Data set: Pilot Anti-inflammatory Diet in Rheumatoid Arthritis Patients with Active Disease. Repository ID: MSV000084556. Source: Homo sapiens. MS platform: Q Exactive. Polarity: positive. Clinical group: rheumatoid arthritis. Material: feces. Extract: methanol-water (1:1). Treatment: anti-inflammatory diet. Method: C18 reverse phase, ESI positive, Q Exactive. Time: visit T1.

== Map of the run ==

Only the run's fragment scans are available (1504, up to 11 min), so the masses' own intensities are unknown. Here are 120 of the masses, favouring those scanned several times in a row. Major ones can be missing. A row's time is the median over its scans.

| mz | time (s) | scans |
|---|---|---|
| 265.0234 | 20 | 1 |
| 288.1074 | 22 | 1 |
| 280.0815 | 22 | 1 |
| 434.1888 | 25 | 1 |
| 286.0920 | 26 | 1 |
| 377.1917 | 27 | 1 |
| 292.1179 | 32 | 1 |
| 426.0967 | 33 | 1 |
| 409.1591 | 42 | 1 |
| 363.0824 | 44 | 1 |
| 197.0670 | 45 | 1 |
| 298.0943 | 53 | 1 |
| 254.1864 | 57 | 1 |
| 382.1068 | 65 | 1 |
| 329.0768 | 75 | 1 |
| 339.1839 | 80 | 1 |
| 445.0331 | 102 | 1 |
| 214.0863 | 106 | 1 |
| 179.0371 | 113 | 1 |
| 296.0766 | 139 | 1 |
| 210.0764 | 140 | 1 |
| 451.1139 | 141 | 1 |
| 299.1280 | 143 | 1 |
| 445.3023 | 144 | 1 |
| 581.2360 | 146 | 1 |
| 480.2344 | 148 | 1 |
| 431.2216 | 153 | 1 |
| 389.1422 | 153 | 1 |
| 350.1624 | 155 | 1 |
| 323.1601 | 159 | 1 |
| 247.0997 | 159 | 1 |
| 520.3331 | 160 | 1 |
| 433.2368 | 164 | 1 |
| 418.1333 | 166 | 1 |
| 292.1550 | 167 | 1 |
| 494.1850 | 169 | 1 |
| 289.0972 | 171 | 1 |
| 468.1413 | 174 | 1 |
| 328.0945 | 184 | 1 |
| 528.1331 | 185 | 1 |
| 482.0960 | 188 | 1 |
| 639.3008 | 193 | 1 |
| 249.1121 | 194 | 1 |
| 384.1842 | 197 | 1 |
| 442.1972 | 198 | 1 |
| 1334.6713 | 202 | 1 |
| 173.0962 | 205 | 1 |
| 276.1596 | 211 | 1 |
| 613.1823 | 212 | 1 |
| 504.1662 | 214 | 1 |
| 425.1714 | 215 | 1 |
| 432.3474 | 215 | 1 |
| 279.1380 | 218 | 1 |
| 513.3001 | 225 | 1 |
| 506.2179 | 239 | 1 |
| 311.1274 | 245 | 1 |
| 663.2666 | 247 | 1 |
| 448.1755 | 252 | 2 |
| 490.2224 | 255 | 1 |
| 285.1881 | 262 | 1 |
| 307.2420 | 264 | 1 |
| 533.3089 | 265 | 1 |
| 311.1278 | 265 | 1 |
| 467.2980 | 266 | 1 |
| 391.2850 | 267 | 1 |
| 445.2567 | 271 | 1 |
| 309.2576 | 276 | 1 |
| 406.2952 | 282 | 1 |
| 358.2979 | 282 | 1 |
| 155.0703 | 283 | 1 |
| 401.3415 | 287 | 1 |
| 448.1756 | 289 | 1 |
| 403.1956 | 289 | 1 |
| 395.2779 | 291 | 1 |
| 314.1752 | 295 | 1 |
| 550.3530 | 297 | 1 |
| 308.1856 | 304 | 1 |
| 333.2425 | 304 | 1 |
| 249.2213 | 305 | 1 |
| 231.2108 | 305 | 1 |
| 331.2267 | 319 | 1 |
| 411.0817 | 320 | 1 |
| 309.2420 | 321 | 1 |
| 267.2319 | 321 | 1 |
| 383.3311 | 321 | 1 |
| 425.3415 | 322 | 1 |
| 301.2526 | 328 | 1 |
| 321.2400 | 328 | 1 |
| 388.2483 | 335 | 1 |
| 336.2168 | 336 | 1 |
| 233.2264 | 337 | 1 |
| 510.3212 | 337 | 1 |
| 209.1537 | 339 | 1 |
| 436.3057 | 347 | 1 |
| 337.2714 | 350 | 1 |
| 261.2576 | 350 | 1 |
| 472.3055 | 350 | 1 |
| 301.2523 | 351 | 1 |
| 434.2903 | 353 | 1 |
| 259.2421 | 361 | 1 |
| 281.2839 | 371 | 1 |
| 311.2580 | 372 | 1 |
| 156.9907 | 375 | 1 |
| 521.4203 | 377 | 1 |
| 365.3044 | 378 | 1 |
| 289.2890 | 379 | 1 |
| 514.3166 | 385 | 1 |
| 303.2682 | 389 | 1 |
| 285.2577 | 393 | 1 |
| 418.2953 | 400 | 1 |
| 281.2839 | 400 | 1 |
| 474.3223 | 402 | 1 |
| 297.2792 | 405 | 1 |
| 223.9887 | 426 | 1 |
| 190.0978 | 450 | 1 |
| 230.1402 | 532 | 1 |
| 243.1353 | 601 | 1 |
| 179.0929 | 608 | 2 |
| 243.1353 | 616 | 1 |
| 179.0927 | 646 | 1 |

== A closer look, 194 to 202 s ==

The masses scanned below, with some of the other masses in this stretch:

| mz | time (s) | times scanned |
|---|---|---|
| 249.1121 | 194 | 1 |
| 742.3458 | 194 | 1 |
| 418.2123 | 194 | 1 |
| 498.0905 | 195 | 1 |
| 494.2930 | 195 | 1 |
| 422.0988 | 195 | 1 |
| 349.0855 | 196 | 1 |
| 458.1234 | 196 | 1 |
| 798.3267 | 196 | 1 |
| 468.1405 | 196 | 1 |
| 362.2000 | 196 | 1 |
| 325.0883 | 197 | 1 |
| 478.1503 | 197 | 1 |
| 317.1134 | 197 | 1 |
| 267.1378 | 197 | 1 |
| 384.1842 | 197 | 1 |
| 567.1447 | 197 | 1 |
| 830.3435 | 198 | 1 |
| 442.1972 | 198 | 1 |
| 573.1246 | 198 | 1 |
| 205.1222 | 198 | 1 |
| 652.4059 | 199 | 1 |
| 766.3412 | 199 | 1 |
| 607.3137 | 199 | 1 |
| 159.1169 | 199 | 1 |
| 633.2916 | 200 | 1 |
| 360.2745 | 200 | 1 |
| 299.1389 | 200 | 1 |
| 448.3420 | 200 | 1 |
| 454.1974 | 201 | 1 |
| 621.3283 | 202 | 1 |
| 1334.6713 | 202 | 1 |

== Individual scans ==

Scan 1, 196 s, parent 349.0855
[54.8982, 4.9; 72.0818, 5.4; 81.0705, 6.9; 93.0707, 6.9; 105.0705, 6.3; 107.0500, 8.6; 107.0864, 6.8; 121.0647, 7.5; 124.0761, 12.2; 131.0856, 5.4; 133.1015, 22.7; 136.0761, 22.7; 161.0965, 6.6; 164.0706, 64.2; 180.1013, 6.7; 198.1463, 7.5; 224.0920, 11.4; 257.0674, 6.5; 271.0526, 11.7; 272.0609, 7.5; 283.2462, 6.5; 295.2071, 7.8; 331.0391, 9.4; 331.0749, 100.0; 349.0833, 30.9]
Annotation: Mass differences fit H2O to 331.0749. Candidate ion formulas, none certain: C16H17N2O5S+, score 0.56. The first would be C16H16N2O5S as [M+H]+. If C16H17N2O5S+: fragments: 331.0749 C16H15N2O4S+, 224.0920 C11H14NO4+, 164.0706 C9H10NO2+, 161.0965 C11H13O+, 136.0761 C8H10NO+, 133.1015 C10H13+, 131.0856 C10H11+, 124.0761 C7H10NO+, 121.0647 C8H9O+, 107.0864 C8H11+, 107.0500 C7H7O+, 105.0705 C8H9+, 93.0707 C7H9+, 81.0705 C6H9+, 72.0818 C4H10N+.

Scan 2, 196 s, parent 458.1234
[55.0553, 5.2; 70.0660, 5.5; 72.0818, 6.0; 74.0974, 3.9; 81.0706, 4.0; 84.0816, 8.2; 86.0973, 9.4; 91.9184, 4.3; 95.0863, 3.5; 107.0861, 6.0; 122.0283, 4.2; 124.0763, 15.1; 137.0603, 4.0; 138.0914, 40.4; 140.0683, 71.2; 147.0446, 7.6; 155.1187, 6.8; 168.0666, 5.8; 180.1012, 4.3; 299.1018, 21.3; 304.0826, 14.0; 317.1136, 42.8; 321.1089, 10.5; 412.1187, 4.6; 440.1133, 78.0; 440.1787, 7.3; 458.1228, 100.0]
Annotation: Mass differences fit H2O to 440.1133. By mass alone: 138.0914 C8H12NO+, 137.0603 C8H9O2+, 124.0763 C7H10NO+, 107.0861 C8H11+.

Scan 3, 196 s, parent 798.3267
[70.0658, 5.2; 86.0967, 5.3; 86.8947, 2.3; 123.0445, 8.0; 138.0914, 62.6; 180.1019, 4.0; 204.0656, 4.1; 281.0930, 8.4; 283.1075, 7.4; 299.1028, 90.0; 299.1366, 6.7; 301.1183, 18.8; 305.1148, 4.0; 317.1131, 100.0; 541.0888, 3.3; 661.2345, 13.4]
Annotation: By mass alone: 138.0914 C8H12NO+, 123.0445 C7H7O2+, 86.0967 C5H12N+.

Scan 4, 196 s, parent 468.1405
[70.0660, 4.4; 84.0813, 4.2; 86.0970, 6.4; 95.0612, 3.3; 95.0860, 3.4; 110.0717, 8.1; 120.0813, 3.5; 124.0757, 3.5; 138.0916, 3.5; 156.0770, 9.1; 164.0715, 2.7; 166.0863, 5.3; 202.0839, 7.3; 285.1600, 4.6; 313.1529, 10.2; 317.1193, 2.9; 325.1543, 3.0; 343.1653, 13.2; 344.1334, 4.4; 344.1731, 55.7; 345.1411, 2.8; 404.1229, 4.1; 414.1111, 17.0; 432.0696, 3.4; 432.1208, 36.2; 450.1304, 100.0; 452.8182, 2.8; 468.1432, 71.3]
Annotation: Mass differences fit H2O to 450.1304, 2 H2O to 432.1208. By mass alone: 156.0770 C6H10N3O2+, 110.0717 C5H8N3+, 86.0970 C5H12N+. Candidate ion formulas, none certain: C21H24ClN5NaO4+, score 0.12.

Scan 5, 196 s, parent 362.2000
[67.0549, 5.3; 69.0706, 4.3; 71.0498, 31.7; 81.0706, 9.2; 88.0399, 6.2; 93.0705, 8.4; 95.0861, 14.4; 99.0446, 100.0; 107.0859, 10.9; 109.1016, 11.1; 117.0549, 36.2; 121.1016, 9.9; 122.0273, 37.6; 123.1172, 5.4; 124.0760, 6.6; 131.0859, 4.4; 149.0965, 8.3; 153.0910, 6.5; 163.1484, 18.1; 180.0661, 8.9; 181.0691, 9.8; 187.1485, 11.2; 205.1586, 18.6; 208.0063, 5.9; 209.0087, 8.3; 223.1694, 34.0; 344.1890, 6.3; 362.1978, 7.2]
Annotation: C17H32NO5S+; most likely C17H31NO5S as [M+H]+. No structure assigned.
Assigned peaks:
362.1978 precursor
344.1890 C17H30NO4S+ (H2O lost)
223.1694 C14H23O2+
205.1586 C14H21O+
187.1485 C14H19+
181.0691 C10H13OS+
180.0661 C9H10NO3+
163.1484 C12H19+
153.0910 C9H13O2+
149.0965 C10H13O+
131.0859 C10H11+
124.0760 C7H10NO+
123.1172 C9H15+
122.0273 C3H8NO2S+
121.1016 C9H13+
117.0549 C5H9O3+
109.1016 C8H13+
107.0859 C8H11+
99.0446 C5H7O2+
95.0861 C7H11+
93.0705 C7H9+
88.0399 C3H6NO2+
81.0706 C6H9+
71.0498 C4H7O+
69.0706 C5H9+
67.0549 C5H7+

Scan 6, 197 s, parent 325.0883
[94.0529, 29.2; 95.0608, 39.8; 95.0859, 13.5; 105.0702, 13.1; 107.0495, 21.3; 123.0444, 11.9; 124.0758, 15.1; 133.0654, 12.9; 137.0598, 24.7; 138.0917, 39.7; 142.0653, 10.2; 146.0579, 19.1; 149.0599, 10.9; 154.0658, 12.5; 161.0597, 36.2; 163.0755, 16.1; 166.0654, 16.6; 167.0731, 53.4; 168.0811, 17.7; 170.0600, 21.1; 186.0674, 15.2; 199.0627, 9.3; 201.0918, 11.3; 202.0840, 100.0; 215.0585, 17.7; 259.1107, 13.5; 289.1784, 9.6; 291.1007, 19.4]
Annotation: Mass differences fit H2S to 291.1007. By mass alone: 124.0758 C7H10NO+, 123.0444 C7H7O2+, 107.0495 C7H7O+, 105.0702 C8H9+, 95.0859 C7H11+, 95.0608 C5H7N2+.

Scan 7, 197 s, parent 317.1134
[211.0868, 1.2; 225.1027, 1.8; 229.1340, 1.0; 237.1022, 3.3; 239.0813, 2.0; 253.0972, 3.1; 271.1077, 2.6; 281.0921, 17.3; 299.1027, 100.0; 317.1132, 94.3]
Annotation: Ion formula C16H17N2O5+; adduct and structure open.
Assigned peaks:
317.1132 precursor
299.1027 C16H15N2O4+ (H2O lost)
281.0921 C16H13N2O3+ (2 H2O lost)

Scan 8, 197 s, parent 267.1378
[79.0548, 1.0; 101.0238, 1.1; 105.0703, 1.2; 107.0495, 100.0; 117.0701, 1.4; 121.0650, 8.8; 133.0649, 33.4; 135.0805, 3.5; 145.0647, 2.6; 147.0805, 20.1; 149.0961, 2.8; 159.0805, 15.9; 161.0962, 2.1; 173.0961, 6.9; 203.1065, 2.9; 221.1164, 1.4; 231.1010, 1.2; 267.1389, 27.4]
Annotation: Ion formula C18H19O2+; adduct and structure open.
Assigned peaks:
267.1389 precursor
173.0961 C12H13O+ (C6H6O lost)
159.0805 C11H11O+
147.0805 C10H11O+
133.0649 C9H9O+
121.0650 C8H9O+
107.0495 C7H7O+

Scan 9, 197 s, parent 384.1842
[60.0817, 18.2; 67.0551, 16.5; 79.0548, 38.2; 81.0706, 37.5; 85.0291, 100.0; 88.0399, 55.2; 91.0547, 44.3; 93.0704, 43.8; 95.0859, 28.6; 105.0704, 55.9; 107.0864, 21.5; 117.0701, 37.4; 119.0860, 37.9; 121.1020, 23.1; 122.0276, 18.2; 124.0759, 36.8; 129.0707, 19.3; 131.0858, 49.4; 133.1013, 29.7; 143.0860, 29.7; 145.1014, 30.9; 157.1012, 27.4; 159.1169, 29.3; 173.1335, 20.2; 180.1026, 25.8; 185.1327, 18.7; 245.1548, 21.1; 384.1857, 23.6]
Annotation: Tentative composition C19H30NO5S+.
Candidates for C19H29NO5S [M+H]+, with the chance of each:
CC12CCC3C(C(O)C=C4CC(OS(N)(=O)=O)CCC43C)C1CCC2=O: 0.15
other: 0.85
Assigned peaks:
384.1857 precursor
245.1548 C16H21O2+
185.1327 C14H17+
180.1026 C10H14NO2+
173.1335 C13H17+
159.1169 C12H15+
157.1012 C12H13+
145.1014 C11H13+
143.0860 C11H11+
133.1013 C10H13+
131.0858 C10H11+
129.0707 C10H9+
124.0759 C7H10NO+
122.0276 C3H8NO2S+
121.1020 C9H13+
119.0860 C9H11+
117.0701 C9H9+
107.0864 C8H11+
105.0704 C8H9+
95.0859 C7H11+
93.0704 C7H9+
91.0547 C7H7+
88.0399 C3H6NO2+
85.0291 C4H5O2+
81.0706 C6H9+
79.0548 C6H7+
67.0551 C5H7+
60.0817 C3H10N+

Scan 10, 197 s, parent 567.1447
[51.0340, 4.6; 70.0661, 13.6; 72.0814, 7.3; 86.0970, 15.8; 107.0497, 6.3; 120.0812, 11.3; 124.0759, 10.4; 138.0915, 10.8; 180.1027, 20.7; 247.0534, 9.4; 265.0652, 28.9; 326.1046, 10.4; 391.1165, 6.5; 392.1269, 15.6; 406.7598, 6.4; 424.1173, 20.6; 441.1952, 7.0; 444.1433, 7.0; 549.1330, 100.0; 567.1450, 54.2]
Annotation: By mass alone: 138.0915 C8H12NO+, 124.0759 C7H10NO+, 120.0812 C8H10N+, 107.0497 C7H7O+, 86.0970 C5H12N+.

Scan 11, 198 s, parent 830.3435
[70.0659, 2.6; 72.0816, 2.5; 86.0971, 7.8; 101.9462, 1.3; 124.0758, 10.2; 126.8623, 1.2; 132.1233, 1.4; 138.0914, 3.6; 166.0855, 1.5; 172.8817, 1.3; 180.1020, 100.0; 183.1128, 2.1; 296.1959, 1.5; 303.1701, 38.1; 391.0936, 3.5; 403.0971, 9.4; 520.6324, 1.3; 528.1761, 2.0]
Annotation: By mass alone: 124.0758 C7H10NO+, 86.0971 C5H12N+.

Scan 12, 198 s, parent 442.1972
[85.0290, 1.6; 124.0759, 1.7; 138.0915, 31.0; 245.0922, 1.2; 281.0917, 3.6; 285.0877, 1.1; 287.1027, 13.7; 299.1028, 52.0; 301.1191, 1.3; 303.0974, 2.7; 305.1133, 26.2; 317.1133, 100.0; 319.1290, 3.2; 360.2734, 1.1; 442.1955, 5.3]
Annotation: Tentative composition C23H28N3O6+.
Assigned peaks:
442.1955 precursor
317.1133 C16H17N2O5+
305.1133 C15H17N2O5+
299.1028 C16H15N2O4+
287.1027 C15H15N2O4+
138.0915 C8H12NO+

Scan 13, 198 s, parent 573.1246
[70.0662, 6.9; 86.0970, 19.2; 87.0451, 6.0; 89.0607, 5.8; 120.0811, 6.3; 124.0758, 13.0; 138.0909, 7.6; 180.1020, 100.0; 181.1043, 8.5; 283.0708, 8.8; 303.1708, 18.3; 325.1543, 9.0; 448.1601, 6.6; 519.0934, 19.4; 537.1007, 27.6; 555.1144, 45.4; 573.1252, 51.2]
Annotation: Mass differences fit H2O to 555.1144, 3 H2O to 519.0934. By mass alone: 124.0758 C7H10NO+, 120.0811 C8H10N+, 86.0970 C5H12N+.

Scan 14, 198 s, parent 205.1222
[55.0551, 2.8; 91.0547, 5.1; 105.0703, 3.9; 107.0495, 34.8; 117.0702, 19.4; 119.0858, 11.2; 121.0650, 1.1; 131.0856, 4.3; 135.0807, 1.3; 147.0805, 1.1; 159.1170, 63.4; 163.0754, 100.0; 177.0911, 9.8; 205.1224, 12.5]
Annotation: Ion formula C13H17O2+; adduct and structure open. Class: Phenylpropanoic acids.
Assigned peaks:
205.1224 precursor
177.0911 C11H13O2+ (C2H4 lost)
163.0754 C10H11O2+ (C3H6 lost)
159.1170 C12H15+ (CH2O2 lost)
131.0856 C10H11+ (C3H6O2 lost)
119.0858 C9H11+ (C4H6O2 lost)
117.0702 C9H9+ (C4H8O2 lost)
107.0495 C7H7O+ (C6H10O lost)
91.0547 C7H7+

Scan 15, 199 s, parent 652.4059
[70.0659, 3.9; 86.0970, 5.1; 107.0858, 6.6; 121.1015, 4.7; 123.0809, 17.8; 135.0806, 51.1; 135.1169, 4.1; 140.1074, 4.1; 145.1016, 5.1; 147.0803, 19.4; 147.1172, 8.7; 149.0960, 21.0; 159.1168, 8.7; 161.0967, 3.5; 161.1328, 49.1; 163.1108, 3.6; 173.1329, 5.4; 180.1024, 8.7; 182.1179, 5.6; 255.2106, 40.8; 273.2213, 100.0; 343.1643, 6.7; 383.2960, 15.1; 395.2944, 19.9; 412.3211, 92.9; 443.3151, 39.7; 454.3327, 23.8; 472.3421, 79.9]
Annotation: Mass differences fit C6H12O6 to 472.3421. Candidate ion formulas, none certain: C35H58NO10+, score 0.80. If C35H58NO10+: assigned product ions: 472.3421 C29H46NO4+, 454.3327 C29H44NO3+, 412.3211 C27H42NO2+, 395.2944 C27H39O2+, 383.2960 C26H39O2+, 273.2213 C19H29O+, 255.2106 C19H27+, 182.1179 C10H16NO2+, 180.1024 C10H14NO2+, 173.1329 C13H17+, 161.1328 C12H17+, 159.1168 C12H15+, 149.0960 C10H13O+, 147.1172 C11H15+, 147.0803 C10H11O+, 145.1016 C11H13+, 135.1169 C10H15+, 135.0806 C9H11O+, 123.0809 C8H11O+, 121.1015 C9H13+, 107.0858 C8H11+.

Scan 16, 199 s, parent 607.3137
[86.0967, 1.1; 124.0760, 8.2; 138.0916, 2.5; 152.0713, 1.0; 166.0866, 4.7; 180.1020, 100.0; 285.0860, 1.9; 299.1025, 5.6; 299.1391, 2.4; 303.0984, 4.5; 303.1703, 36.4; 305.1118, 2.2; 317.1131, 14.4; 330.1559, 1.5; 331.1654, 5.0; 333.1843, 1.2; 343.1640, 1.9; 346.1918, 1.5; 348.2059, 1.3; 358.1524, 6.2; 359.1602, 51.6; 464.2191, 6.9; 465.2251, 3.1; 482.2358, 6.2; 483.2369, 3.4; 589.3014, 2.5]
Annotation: C33H43N4O7+; most likely C33H42N4O7 as [M+H]+. No structure assigned. A better scan would help confirm this.
Assigned peaks:
464.2191 C26H30N3O5+
359.1602 C19H23N2O5+
331.1654 C18H23N2O4+
317.1131 C16H17N2O5+
303.1703 C17H23N2O3+
303.0984 C15H15N2O5+
299.1025 C16H15N2O4+
180.1020 C10H14NO2+
166.0866 C9H12NO2+
124.0760 C7H10NO+

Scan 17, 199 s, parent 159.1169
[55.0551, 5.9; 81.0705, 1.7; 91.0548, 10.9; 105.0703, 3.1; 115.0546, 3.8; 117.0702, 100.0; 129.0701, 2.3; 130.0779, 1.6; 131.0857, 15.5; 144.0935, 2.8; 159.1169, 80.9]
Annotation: Ion formula C12H15+; adduct and structure open. Possibly formed in the source.
Assigned peaks:
159.1169 precursor
131.0857 C10H11+ (C2H4 lost)
117.0702 C9H9+ (C3H6 lost)
91.0548 C7H7+ (C5H8 lost)
55.0551 C4H7+

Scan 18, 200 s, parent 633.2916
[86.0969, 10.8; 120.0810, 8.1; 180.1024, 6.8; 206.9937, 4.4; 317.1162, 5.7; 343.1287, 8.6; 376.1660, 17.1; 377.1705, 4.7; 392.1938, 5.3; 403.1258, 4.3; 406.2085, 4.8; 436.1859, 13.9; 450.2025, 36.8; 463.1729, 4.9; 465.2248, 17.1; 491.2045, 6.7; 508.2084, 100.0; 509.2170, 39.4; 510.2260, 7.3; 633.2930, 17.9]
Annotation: Tentative composition C34H41N4O8+.
Assigned peaks:
633.2930 precursor
508.2084 C27H30N3O7+
465.2248 C23H33N2O8+
450.2025 C25H28N3O5+
436.1859 C21H28N2O8+•
403.1258 C18H19N4O7+
376.1660 C22H22N3O3+
343.1287 C18H19N2O5+
180.1024 C10H14NO2+
120.0810 C8H10N+
86.0969 C5H12N+

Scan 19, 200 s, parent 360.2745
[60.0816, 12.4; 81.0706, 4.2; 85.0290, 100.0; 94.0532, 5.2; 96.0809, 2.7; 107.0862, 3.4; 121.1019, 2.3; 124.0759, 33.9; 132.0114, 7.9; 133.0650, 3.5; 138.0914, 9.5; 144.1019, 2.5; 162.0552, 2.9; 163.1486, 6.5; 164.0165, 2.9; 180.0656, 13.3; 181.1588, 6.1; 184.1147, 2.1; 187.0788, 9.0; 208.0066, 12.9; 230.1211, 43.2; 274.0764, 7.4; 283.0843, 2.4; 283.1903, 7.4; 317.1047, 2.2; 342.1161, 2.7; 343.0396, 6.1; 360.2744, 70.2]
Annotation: Fragments are those of a acylcarnitine. Mass fits CAR 12:0;O, C19H37NO5, as [M+H]+. Only the carbons, unsaturation and extra oxygens of the chain are known.
Assigned peaks:
360.2744 precursor
283.1903 C16H27O4+
181.1588 C12H21O+
163.1486 C12H19+
138.0914 C8H12NO+
124.0759 C7H10NO+
85.0290 C4H5O2+
81.0706 C6H9+
60.0816 C3H10N+

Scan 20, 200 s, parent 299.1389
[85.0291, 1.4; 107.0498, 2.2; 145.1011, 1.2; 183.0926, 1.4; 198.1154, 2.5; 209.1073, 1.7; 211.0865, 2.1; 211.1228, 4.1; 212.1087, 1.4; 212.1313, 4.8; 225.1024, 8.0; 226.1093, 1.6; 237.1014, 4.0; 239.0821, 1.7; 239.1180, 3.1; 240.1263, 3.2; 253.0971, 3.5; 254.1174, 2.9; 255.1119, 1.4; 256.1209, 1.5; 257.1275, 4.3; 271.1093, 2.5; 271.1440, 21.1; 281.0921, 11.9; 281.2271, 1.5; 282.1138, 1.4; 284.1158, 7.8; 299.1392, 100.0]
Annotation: Tentative composition C17H19N2O3+.
Assigned peaks:
299.1392 precursor
284.1158 C16H16N2O3+•
282.1138 C17H16NO3+ (NH3 lost)
271.1440 C16H19N2O2+ (CO lost)
271.1093 C15H15N2O3+ (C2H4 lost)
254.1174 C16H16NO2+ (CH3NO lost)
253.0971 C15H13N2O2+ (C2H6O lost)
240.1263 C15H16N2O+•
239.1180 C15H15N2O+ (C2H4O2 lost)
239.0821 C14H11N2O2+ (C3H8O lost)
225.1024 C14H13N2O+ (C3H6O2 lost)
212.1313 C14H16N2+•
211.1228 C14H15N2+ (C3H4O3 lost)
211.0865 C13H11N2O+ (C4H8O2 lost)
209.1073 C14H13N2+ (C3H6O3 lost)
198.1154 C13H14N2+•
183.0926 C12H11N2+
145.1011 C11H13+
107.0498 C7H7O+
85.0291 C4H5O2+

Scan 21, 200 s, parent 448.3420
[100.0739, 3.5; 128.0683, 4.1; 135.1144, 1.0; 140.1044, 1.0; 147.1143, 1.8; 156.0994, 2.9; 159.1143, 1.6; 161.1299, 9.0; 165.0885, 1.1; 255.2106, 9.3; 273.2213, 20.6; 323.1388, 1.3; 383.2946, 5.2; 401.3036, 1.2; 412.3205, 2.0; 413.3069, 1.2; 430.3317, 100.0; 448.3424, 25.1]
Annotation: Ion formula C27H46NO4+; adduct and structure open.
Assigned peaks:
448.3424 precursor
430.3317 C27H44NO3+ (H2O lost)
383.2946 C26H39O2+
273.2213 C19H29O+
255.2106 C19H27+

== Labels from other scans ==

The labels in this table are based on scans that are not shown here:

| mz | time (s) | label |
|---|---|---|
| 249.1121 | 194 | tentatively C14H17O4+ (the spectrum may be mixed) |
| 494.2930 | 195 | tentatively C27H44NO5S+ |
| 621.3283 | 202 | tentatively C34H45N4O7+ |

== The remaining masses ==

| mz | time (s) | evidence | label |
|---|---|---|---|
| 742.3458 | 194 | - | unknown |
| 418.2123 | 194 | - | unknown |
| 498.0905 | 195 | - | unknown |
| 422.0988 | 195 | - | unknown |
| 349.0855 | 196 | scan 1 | unknown |
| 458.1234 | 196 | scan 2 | unknown |
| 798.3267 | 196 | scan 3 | unknown |
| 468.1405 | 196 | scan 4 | unknown |
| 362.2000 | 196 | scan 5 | probably C17H31NO5S [M+H]+ |
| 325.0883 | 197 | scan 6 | unknown |
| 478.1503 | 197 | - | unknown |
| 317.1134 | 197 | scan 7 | C16H17N2O5+ |
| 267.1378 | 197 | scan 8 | C18H19O2+ |
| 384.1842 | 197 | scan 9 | tentatively C19H30NO5S+ |
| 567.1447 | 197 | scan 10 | unknown |
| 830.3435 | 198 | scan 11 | unknown |
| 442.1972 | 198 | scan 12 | tentatively C23H28N3O6+ |
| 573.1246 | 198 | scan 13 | unknown |
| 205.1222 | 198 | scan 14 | C13H17O2+ |
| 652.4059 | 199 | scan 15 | unknown |
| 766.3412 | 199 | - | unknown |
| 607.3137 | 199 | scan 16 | probably C33H42N4O7 [M+H]+ |
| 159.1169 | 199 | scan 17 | C12H15+ |
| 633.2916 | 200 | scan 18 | tentatively C34H41N4O8+ |
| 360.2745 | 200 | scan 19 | CAR 12:0;O, C19H37NO5 [M+H]+ |
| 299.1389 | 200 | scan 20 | tentatively C17H19N2O3+ |
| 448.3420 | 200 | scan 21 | C27H46NO4+ |
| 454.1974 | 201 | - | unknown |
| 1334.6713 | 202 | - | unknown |